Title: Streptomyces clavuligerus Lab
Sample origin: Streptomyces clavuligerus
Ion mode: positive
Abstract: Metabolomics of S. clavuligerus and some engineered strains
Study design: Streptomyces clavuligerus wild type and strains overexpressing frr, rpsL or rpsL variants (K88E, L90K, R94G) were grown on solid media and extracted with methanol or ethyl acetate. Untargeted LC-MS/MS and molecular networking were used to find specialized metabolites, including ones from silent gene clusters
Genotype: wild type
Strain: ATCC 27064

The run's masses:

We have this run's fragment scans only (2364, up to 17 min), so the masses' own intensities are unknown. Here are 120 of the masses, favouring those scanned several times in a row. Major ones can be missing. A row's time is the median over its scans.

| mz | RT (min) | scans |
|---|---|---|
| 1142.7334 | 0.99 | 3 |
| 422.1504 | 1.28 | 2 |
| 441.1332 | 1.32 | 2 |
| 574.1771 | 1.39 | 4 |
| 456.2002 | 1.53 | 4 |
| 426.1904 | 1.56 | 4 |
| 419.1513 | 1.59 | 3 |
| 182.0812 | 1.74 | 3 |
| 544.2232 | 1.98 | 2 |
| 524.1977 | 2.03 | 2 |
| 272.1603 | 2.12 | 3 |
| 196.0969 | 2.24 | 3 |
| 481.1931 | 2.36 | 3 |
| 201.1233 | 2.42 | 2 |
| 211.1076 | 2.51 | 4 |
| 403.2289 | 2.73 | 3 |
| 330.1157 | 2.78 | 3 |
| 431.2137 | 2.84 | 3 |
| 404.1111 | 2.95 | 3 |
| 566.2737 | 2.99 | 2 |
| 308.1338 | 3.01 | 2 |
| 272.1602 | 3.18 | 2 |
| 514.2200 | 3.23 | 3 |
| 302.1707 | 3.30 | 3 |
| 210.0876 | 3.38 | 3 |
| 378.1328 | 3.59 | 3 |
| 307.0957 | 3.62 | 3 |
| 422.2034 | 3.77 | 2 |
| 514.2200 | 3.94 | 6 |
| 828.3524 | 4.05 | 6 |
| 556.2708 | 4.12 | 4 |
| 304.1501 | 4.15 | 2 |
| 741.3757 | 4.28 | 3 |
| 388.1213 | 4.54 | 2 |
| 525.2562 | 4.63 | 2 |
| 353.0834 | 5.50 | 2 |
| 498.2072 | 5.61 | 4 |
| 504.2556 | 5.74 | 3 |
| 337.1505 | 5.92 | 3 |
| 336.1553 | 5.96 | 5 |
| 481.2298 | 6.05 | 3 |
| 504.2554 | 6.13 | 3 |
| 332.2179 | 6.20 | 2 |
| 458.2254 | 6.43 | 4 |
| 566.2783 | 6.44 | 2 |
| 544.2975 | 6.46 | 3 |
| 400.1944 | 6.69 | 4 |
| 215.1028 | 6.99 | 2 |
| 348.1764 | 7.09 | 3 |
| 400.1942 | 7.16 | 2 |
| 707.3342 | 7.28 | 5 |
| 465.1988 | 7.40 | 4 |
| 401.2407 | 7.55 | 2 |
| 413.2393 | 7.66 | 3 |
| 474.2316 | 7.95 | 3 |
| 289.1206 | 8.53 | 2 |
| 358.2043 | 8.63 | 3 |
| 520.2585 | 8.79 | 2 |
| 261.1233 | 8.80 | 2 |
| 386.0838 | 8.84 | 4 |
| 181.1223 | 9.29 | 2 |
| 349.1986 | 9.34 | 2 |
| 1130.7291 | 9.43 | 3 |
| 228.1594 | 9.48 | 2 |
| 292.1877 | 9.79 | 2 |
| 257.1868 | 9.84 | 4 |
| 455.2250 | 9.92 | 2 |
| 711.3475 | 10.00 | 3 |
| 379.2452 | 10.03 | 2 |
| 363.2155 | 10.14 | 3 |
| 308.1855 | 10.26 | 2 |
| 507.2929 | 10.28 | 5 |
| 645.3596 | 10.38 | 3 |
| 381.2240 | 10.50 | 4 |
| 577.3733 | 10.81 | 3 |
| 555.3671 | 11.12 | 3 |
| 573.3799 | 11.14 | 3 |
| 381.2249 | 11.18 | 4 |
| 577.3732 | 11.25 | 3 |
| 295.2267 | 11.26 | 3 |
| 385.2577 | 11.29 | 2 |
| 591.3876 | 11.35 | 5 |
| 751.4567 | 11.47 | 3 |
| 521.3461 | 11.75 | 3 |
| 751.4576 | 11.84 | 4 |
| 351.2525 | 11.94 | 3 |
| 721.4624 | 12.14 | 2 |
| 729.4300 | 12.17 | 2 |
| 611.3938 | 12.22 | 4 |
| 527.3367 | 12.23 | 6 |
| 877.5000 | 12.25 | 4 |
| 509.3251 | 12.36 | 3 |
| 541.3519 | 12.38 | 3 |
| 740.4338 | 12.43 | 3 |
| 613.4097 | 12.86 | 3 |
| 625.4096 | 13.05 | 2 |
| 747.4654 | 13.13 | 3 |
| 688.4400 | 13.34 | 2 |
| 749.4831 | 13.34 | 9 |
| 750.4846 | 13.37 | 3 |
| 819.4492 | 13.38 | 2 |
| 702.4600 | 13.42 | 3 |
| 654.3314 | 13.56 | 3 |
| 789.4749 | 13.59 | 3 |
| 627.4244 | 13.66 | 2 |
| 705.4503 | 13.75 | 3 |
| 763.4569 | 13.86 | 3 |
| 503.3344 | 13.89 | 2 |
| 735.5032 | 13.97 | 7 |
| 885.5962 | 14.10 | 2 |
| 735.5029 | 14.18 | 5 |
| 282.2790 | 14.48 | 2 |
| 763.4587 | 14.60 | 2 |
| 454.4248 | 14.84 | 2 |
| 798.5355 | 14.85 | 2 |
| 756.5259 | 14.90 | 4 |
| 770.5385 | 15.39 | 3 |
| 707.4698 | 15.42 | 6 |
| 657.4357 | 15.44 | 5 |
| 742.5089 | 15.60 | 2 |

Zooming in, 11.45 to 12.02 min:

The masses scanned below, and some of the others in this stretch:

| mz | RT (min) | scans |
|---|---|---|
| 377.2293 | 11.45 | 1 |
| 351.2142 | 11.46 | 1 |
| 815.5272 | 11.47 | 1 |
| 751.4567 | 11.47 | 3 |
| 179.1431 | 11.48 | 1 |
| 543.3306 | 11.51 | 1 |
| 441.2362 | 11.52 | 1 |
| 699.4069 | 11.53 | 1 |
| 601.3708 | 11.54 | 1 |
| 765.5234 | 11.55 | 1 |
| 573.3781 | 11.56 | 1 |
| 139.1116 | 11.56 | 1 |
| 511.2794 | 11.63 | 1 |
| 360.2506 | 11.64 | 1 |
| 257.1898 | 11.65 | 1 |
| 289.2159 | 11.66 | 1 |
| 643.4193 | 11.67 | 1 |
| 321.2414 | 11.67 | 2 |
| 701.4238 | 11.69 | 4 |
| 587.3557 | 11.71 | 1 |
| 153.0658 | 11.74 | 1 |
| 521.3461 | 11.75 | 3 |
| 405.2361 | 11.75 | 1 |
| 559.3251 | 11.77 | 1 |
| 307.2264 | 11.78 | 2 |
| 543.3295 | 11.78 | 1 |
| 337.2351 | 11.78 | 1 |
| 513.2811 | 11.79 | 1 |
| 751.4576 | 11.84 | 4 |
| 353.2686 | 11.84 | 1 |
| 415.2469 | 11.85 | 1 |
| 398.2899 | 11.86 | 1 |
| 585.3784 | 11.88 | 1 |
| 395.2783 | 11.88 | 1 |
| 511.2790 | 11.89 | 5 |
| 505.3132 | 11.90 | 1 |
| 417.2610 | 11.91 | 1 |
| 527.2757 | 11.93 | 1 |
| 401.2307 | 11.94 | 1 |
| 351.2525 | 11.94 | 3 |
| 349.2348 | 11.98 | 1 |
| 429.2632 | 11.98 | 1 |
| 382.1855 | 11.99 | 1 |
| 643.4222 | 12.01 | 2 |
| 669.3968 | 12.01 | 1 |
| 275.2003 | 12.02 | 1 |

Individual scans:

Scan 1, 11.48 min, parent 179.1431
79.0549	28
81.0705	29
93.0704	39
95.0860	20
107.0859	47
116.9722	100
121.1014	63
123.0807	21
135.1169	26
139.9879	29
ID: The ion is C12H19O+. (p = 1.00).
Fragment ions:
  79.0549: C6H7+ (C6H12O lost)
  81.0705: C6H9+ (C6H10O lost)
  93.0704: C7H9+ (C5H10O lost)
  95.0860: C7H11+ (C5H8O lost)
  107.0859: C8H11+ (C4H8O lost)
  121.1014: C9H13+ (C3H6O lost)
  123.0807: C8H11O+ (C4H8 lost)
  135.1169: C10H15+ (C2H4O lost)

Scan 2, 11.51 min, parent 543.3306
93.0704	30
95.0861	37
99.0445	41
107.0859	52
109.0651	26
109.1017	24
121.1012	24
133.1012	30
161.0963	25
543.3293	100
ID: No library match. Formula: undetermined. Fragments with one fitting formula: 133.1012 C10H13+, 121.1012 C9H13+, 109.1017 C8H13+, 109.0651 C7H9O+, 107.0859 C8H11+, 99.0445 C5H7O2+, 95.0861 C7H11+, 93.0704 C7H9+.

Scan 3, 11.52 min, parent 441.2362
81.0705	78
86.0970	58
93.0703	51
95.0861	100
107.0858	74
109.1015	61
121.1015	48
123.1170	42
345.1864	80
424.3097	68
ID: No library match. Formula: undetermined. Fragments with one fitting formula: 123.1170 C9H15+, 121.1015 C9H13+, 109.1015 C8H13+, 107.0858 C8H11+, 95.0861 C7H11+, 93.0703 C7H9+, 86.0970 C5H12N+. Often a marker: 86.0970 (leucine or isoleucine immonium); isomers are possible.

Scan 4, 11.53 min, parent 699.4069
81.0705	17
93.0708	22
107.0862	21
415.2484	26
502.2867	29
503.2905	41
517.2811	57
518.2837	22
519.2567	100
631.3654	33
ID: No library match. Formula: undetermined.

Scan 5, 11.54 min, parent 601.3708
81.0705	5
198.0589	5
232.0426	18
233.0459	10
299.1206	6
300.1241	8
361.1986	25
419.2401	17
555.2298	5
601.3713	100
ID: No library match. Formula: undetermined.

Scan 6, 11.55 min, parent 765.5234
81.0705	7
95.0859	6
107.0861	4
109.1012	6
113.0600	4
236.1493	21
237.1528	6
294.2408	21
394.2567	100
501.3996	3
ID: Tentative composition C40H74N2NaO10+. This ion alone may not settle the call. (p = 0.63).
Fragment ions:
  81.0705: C6H9+
  95.0859: C7H11+
  107.0861: C8H11+
  109.1012: C8H13+
  236.1493: C10H22NO5+
  294.2408: C16H33NNaO2+
  394.2567: C20H37NNaO5+

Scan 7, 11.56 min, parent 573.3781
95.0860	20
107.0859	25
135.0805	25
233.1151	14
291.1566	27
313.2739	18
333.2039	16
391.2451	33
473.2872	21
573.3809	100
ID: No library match. Formula: undetermined. Fragments with one fitting formula: 135.0805 C9H11O+, 107.0859 C8H11+, 95.0860 C7H11+.

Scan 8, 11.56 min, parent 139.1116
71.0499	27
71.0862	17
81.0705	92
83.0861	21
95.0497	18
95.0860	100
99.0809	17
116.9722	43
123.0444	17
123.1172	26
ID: The ion is C9H15O+. (p = 0.99).
Fragment ions:
  71.0499: C4H7O+ (C5H8 lost)
  71.0862: C5H11+ (C4H4O lost)
  81.0705: C6H9+ (C3H6O lost)
  83.0861: C6H11+ (C3H4O lost)
  95.0497: C6H7O+ (C3H8 lost)
  95.0860: C7H11+ (C2H4O lost)
  99.0809: C6H11O+ (C3H4 lost)

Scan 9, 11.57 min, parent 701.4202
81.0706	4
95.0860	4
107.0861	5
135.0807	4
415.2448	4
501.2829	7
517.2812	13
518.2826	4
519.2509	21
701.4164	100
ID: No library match. Formula: undetermined. Fragments with one fitting formula: 135.0807 C9H11O+, 107.0861 C8H11+, 95.0860 C7H11+.

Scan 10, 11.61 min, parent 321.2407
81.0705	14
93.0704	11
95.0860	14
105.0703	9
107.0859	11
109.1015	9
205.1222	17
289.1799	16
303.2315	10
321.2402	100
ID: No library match. Formula: undetermined. Precursor loses H2O to 303.2315. Fragments with one fitting formula: 109.1015 C8H13+, 107.0859 C8H11+, 105.0703 C8H9+, 95.0860 C7H11+, 93.0704 C7H9+.

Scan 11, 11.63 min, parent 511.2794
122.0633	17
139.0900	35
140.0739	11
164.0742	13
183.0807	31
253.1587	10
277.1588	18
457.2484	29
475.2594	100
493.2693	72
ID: Likely formula C29H38N2O6 ([M+H]+, ion C29H39N2O6+). (p = 1.00).
Fragment ions:
  183.0807: C13H11O+
  253.1587: C18H21O+
  277.1588: C20H21O+
  457.2484: C29H33N2O3+ (3 H2O lost)
  475.2594: C29H35N2O4+ (2 H2O lost)
  493.2693: C29H37N2O5+ (H2O lost)

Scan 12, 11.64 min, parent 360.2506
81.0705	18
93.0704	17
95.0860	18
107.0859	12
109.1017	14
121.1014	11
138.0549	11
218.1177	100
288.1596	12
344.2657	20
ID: Tentative composition C20H35NNaO3+. This ion alone may not settle the call. Some main peaks are unassigned, so the spectrum may be mixed.

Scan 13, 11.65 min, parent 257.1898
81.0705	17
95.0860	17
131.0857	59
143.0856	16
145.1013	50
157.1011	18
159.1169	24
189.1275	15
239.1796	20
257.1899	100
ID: The ion is C18H25O+. (p = 1.00).
Fragment ions:
  81.0705: C6H9+ (C12H16O lost)
  95.0860: C7H11+ (C11H14O lost)
  131.0857: C10H11+ (C8H14O lost)
  143.0856: C11H11+ (C7H14O lost)
  145.1013: C11H13+ (C7H12O lost)
  157.1011: C12H13+ (C6H12O lost)
  159.1169: C12H15+ (C6H10O lost)
  189.1275: C13H17O+ (C5H8 lost)
  239.1796: C18H23+ (H2O lost)
  257.1899: C18H25O+ precursor

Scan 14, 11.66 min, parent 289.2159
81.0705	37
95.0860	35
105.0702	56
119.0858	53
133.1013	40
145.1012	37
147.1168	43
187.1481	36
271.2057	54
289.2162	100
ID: The ion is C19H29O2+. (p = 1.00).
Fragment ions:
  81.0705: C6H9+
  95.0860: C7H11+ (C12H18O2 lost)
  105.0702: C8H9+ (C11H20O2 lost)
  119.0858: C9H11+ (C10H18O2 lost)
  133.1013: C10H13+ (C9H16O2 lost)
  145.1012: C11H13+ (C8H16O2 lost)
  147.1168: C11H15+ (C8H14O2 lost)
  187.1481: C14H19+ (C5H10O2 lost)
  271.2057: C19H27O+ (H2O lost)
  289.2162: C19H29O2+ precursor

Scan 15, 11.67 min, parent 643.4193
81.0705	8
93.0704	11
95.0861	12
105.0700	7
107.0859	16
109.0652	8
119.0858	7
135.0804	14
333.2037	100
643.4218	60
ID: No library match. Formula: undetermined. Fragments with one fitting formula: 135.0804 C9H11O+, 119.0858 C9H11+, 109.0652 C7H9O+, 107.0859 C8H11+, 105.0700 C8H9+, 95.0861 C7H11+, 93.0704 C7H9+.

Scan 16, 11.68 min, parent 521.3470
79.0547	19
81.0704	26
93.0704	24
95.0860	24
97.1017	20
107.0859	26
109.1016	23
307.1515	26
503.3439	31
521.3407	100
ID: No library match. Formula: undetermined. Fragments with one fitting formula: 109.1016 C8H13+, 107.0859 C8H11+, 97.1017 C7H13+, 95.0860 C7H11+, 93.0704 C7H9+, 81.0704 C6H9+, 79.0547 C6H7+.

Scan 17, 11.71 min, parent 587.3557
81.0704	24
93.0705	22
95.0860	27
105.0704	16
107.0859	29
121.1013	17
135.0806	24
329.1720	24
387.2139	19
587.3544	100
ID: Tentative composition C32H52NaO8+. (p = 0.54).
Fragment ions:
  81.0704: C6H9+
  93.0705: C7H9+
  95.0860: C7H11+
  105.0704: C8H9+
  107.0859: C8H11+
  121.1013: C9H13+
  135.0806: C9H11O+
  329.1720: C18H26NaO4+
  387.2139: C21H32NaO5+
  587.3544: C32H52NaO8+ precursor

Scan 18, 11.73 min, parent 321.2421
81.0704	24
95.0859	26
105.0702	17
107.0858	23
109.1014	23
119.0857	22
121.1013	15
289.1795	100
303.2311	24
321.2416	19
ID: The ion is C20H33O3+. (p = 1.00).
Fragment ions:
  81.0704: C6H9+
  95.0859: C7H11+
  105.0702: C8H9+
  107.0858: C8H11+
  109.1014: C8H13+
  119.0857: C9H11+
  121.1013: C9H13+
  321.2416: C20H33O3+ precursor

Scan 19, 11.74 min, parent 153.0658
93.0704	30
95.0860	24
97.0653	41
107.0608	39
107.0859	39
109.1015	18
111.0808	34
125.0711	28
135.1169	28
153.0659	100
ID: Likely formula C7H8N2O2 ([M+H]+, ion C7H9N2O2+).

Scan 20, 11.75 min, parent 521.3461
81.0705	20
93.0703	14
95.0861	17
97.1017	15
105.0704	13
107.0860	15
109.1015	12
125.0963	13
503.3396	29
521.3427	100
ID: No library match. Formula: undetermined. Fragments with one fitting formula: 125.0963 C8H13O+, 109.1015 C8H13+, 107.0860 C8H11+, 105.0704 C8H9+, 97.1017 C7H13+, 95.0861 C7H11+, 93.0703 C7H9+.

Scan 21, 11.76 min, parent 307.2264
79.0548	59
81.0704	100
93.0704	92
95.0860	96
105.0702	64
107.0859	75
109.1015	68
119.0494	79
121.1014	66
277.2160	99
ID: Tentatively the lipid MG 16:3 (C19H32O4, [M+H-H2O]+). (p = 0.55).
Fragment ions:
  79.0548: C6H7+
  81.0704: C6H9+
  93.0704: C7H9+
  95.0860: C7H11+
  105.0702: C8H9+
  107.0859: C8H11+
  109.1015: C8H13+ (C11H18O3 lost)
  119.0494: C8H7O+ (C11H24O2 lost)
  121.1014: C9H13+ (C10H18O3 lost)
  277.2160: C18H29O2+ (CH2O lost)

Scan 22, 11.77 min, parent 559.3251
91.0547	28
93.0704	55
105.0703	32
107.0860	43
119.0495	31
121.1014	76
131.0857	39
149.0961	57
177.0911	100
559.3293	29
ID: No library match. Tentative formulas, best first: C32H47O8+, score 0.18. Fragments with one fitting formula: 149.0961 C10H13O+, 131.0857 C10H11+, 121.1014 C9H13+, 107.0860 C8H11+, 105.0703 C8H9+, 93.0704 C7H9+, 91.0547 C7H7+. Often a marker: 91.0547 (benzyl or tropylium); isomers are possible.

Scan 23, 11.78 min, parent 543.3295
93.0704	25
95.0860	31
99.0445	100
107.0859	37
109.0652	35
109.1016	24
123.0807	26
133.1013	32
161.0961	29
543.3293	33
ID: Tentative composition C32H47O7+. This spectrum alone may not be enough to confirm it. (p = 0.63).
Fragment ions:
  93.0704: C7H9+
  95.0860: C7H11+
  99.0445: C5H7O2+
  107.0859: C8H11+
  109.0652: C7H9O+
  109.1016: C8H13+
  123.0807: C8H11O+
  133.1013: C10H13+
  161.0961: C11H13O+
  543.3293: C32H47O7+ precursor

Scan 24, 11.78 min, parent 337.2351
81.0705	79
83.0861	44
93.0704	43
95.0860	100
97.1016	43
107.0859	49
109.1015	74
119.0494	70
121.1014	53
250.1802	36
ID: Tentative composition C18H34NaO4+. This spectrum alone may not be enough to confirm it. (p = 0.70).
Fragment ions:
  81.0705: C6H9+
  83.0861: C6H11+
  93.0704: C7H9+
  95.0860: C7H11+
  97.1016: C7H13+
  107.0859: C8H11+
  109.1015: C8H13+
  119.0494: C8H7O+
  121.1014: C9H13+

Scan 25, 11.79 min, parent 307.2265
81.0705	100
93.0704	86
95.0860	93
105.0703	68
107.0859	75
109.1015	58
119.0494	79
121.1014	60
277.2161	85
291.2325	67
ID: Tentatively the lipid MG 16:3 (C19H32O4, [M+H-H2O]+). (p = 0.55).
Fragment ions:
  81.0705: C6H9+
  93.0704: C7H9+
  95.0860: C7H11+
  105.0703: C8H9+
  107.0859: C8H11+
  109.1015: C8H13+ (C11H18O3 lost)
  119.0494: C8H7O+ (C11H24O2 lost)
  121.1014: C9H13+ (C10H18O3 lost)
  277.2161: C18H29O2+ (CH2O lost)

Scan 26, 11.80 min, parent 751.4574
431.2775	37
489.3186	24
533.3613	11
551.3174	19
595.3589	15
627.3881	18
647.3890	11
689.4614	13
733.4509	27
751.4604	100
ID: Tentative composition C39H68NaO12+. (p = 0.65).
Fragment ions:
  431.2775: C24H40NaO5+
  489.3186: C27H46NaO6+
  627.3881: C37H55O8+
  689.4614: C38H66NaO9+ (CH2O3 lost)
  733.4509: C39H66NaO11+ (H2O lost)
  751.4604: C39H68NaO12+ precursor
Structure candidates for C39H68O12 [M+Na]+, most likely first:
  CCC1(C2OC(C3OC(CO)(OCCOC)C(C)CC3C)CC2C)CCC(C2(C)CCC3(CC(O)C(C)C(C(C)C(OC)C(C)C(=O)O)O3)O2)O1 10%
  something else 90%

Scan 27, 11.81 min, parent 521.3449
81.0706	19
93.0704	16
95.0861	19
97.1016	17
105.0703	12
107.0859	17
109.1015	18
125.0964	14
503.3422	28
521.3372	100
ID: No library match. Formula: undetermined. Fragments with one fitting formula: 125.0964 C8H13O+, 109.1015 C8H13+, 107.0859 C8H11+, 105.0703 C8H9+, 97.1016 C7H13+, 95.0861 C7H11+, 93.0704 C7H9+.

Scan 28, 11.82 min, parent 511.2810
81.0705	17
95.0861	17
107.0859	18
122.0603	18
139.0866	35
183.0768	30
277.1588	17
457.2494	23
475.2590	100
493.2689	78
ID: Level 3: related to the [M+H]+ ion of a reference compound, CC(=O)C1C(C)CC2C1C=CC1C3CC=CC(=O)NCCC(O)c4[nH]c(O)c(c4O)C(=O)C=CC3CC12, with +H2 (+2.0157 Da). Ion C29H39N2O6+, neutral C29H38N2O6. Suggests two more hydrogens (a reduced form). The formula is firmer than the structure.
Fragment ions:
  81.0705: C6H9+
  95.0861: C7H11+
  107.0859: C8H11+
  122.0603: C7H8NO+
  139.0866: C7H11N2O+
  183.0768: C8H11N2O3+
  277.1588: C20H21O+
  457.2494: C29H33N2O3+ (3 H2O lost)
  475.2590: C29H35N2O4+ (2 H2O lost)
  493.2689: C29H37N2O5+ (H2O lost)

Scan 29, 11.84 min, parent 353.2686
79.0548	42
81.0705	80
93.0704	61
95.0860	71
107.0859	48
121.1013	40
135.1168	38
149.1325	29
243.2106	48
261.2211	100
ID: [M+H]+ of MG 18:3, C21H36O4. (p = 0.92).
Fragment ions:
  79.0548: C6H7+
  81.0705: C6H9+
  93.0704: C7H9+
  95.0860: C7H11+
  107.0859: C8H11+
  121.1013: C9H13+
  135.1168: C10H15+
  149.1325: C11H17+
  243.2106: C18H27+
  261.2211: C18H29O+ (C3H8O3 lost)

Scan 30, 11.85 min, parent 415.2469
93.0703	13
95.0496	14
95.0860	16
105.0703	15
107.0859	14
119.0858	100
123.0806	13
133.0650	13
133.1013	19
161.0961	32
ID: The ion is C25H35O5+. (p = 0.98).
Fragment ions:
  93.0703: C7H9+
  95.0496: C6H7O+
  95.0860: C7H11+
  105.0703: C8H9+
  107.0859: C8H11+
  119.0858: C9H11+
  123.0806: C8H11O+
  133.0650: C9H9O+
  133.1013: C10H13+
  161.0961: C11H13O+

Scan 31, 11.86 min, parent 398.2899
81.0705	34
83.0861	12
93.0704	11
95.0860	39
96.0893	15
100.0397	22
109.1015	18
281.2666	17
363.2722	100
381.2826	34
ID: The ion is C22H40NO5+. A better scan would help confirm this.

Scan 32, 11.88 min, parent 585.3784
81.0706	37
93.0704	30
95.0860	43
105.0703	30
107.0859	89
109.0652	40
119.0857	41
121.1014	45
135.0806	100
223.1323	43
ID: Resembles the [M+H]+ spectrum of Alisol C monoacetate (CC(=O)OC(CC(C)C1=C2CC(O)C3C4(C)CCC(=O)C(C)(C)C4CCC3(C)C2(C)CC1=O)C1OC1(C)C, m/z 529.3524); the precursor differs by +C3H4O. So [M+H]+ of C35H52O7. Treat the relationship as a lead only.
Fragment ions:
  81.0706: C6H9+
  93.0704: C7H9+
  95.0860: C7H11+
  105.0703: C8H9+
  107.0859: C8H11+
  109.0652: C7H9O+
  119.0857: C9H11+
  121.1014: C9H13+
  135.0806: C9H11O+

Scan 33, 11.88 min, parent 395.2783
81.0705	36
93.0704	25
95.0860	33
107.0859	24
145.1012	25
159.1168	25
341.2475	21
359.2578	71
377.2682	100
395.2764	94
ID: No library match. Formula: undetermined. Precursor loses H2O to 377.2682, 2 H2O to 359.2578, 3 H2O to 341.2475. Fragments with one fitting formula: 159.1168 C12H15+, 145.1012 C11H13+, 107.0859 C8H11+, 95.0860 C7H11+, 93.0704 C7H9+.

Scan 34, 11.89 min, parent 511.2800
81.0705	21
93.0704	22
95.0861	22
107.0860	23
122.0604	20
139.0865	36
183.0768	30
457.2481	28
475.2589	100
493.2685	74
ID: Likely formula C29H38N2O6 ([M+H]+, ion C29H39N2O6+). (p = 0.96).
Fragment ions:
  81.0705: C6H9+
  93.0704: C7H9+
  95.0861: C7H11+
  107.0860: C8H11+
  122.0604: C7H8NO+
  139.0865: C7H11N2O+
  183.0768: C8H11N2O3+
  457.2481: C29H33N2O3+ (3 H2O lost)
  475.2589: C29H35N2O4+ (2 H2O lost)

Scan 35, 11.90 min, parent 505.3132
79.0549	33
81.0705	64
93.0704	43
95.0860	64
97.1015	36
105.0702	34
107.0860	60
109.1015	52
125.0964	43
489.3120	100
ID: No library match. Formula: undetermined. Fragments with one fitting formula: 125.0964 C8H13O+, 109.1015 C8H13+, 107.0860 C8H11+, 105.0702 C8H9+, 97.1015 C7H13+, 95.0860 C7H11+, 93.0704 C7H9+.

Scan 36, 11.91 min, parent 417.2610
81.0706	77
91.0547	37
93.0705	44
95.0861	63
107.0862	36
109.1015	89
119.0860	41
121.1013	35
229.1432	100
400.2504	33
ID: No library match. Formula: undetermined. Fragments with one fitting formula: 121.1013 C9H13+, 119.0860 C9H11+, 109.1015 C8H13+, 95.0861 C7H11+, 91.0547 C7H7+. Often a marker: 91.0547 (benzyl or tropylium); isomers are possible.

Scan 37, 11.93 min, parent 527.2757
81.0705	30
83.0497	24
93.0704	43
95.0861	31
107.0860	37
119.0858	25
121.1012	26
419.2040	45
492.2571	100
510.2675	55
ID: Tentative composition C29H39N2O7+. (p = 0.79).
Fragment ions:
  81.0705: C6H9+
  83.0497: C5H7O+
  93.0704: C7H9+
  95.0861: C7H11+
  107.0860: C8H11+
  119.0858: C9H11+
  121.1012: C9H13+

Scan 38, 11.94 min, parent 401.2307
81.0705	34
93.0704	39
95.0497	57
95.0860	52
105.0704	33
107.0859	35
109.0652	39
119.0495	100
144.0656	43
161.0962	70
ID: Formula C24H32O5 ([M+H]+), rings plus double bonds: 9. No structure assigned.
Fragment ions:
  81.0705: C6H9+
  93.0704: C7H9+
  95.0497: C6H7O+
  95.0860: C7H11+
  105.0704: C8H9+
  107.0859: C8H11+
  109.0652: C7H9O+
  119.0495: C8H7O+
  161.0962: C11H13O+

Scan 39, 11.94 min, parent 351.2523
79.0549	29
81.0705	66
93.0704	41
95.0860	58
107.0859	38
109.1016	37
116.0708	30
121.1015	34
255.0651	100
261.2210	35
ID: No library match. Formula: undetermined. Fragments with one fitting formula: 121.1015 C9H13+, 116.0708 C5H10NO2+, 109.1016 C8H13+, 107.0859 C8H11+, 95.0860 C7H11+, 93.0704 C7H9+.

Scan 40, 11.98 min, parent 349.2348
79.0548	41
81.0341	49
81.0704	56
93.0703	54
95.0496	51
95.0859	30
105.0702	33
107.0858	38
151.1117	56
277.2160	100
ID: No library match. Tentative formulas, best first: C19H34NaO4+, score 0.17. Fragments with one fitting formula: 151.1117 C10H15O+, 107.0858 C8H11+, 105.0702 C8H9+, 95.0859 C7H11+, 95.0496 C6H7O+, 93.0703 C7H9+, 81.0704 C6H9+, 81.0341 C5H5O+.

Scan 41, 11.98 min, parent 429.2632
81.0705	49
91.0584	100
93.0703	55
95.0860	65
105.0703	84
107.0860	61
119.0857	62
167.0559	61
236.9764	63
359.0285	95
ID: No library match. Formula: undetermined. Fragments with one fitting formula: 119.0857 C9H11+, 107.0860 C8H11+, 105.0703 C8H9+, 95.0860 C7H11+, 93.0703 C7H9+.

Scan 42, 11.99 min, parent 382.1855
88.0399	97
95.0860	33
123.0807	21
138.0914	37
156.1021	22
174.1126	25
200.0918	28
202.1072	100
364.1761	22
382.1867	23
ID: Likely formula C19H27NO7 ([M+H]+, ion C19H28NO7+). (p = 0.76).
Fragment ions:
  88.0399: C3H6NO2+
  95.0860: C7H11+
  123.0807: C8H11O+
  138.0914: C8H12NO+
  156.1021: C8H14NO2+
  174.1126: C8H16NO3+
  200.0918: C9H14NO4+ (C10H14O3 lost)
  202.1072: C9H16NO4+ (C10H12O3 lost)
  364.1761: C19H26NO6+ (H2O lost)
  382.1867: C19H28NO7+ precursor

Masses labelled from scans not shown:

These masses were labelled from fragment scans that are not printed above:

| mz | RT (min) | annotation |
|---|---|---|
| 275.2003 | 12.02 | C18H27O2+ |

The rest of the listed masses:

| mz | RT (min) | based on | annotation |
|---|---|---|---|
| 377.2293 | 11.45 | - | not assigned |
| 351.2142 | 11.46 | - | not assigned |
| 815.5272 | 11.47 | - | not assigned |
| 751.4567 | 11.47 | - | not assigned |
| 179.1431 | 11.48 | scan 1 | C12H19O+ |
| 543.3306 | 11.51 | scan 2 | not assigned |
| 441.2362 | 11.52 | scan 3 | not assigned |
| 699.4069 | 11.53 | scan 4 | not assigned |
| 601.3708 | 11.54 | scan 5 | not assigned |
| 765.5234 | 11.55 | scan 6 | tentatively C40H74N2NaO10+ |
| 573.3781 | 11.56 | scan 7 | not assigned |
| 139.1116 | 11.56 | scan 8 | C9H15O+ |
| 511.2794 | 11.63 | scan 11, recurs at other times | probably C29H38N2O6 [M+H]+ (perhaps background, or a peak's tail) |
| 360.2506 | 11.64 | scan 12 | tentatively C20H35NNaO3+ (the spectrum may be mixed) |
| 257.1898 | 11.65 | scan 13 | C18H25O+ |
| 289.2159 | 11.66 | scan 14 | C19H29O2+ |
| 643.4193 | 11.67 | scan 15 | not assigned |
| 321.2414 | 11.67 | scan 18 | C20H33O3+ |
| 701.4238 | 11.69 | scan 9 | not assigned |
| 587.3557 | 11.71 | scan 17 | tentatively C32H52NaO8+ |
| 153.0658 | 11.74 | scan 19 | probably C7H8N2O2 [M+H]+ |
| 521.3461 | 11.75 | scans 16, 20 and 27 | not assigned |
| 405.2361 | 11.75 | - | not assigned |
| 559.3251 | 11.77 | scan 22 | not assigned |
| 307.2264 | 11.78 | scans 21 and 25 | tentatively MG 16:3, C19H32O4 [M+H-H2O]+ |
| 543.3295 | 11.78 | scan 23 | tentatively C32H47O7+ |
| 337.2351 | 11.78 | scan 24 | tentatively C18H34NaO4+ |
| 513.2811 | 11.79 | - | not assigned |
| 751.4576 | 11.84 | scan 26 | tentatively C39H68NaO12+ |
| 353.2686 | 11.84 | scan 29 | MG 18:3, C21H36O4 [M+H]+ |
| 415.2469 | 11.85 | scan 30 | C25H35O5+ |
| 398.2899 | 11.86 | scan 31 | probably C22H40NO5+ |
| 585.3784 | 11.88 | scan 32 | probably C35H52O7 [M+H]+ |
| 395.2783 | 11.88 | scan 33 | not assigned |
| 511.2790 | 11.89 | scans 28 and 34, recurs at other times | probably C29H38N2O6 [M+H]+ (perhaps background, or a peak's tail) |
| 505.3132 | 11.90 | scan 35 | not assigned |
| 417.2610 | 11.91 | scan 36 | not assigned |
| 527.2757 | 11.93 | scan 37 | tentatively C29H39N2O7+ |
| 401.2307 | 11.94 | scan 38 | probably C24H32O5 [M+H]+ |
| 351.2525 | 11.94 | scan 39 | not assigned |
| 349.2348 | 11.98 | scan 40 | not assigned |
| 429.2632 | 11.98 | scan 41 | not assigned |
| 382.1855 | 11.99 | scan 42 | probably C19H27NO7 [M+H]+ |
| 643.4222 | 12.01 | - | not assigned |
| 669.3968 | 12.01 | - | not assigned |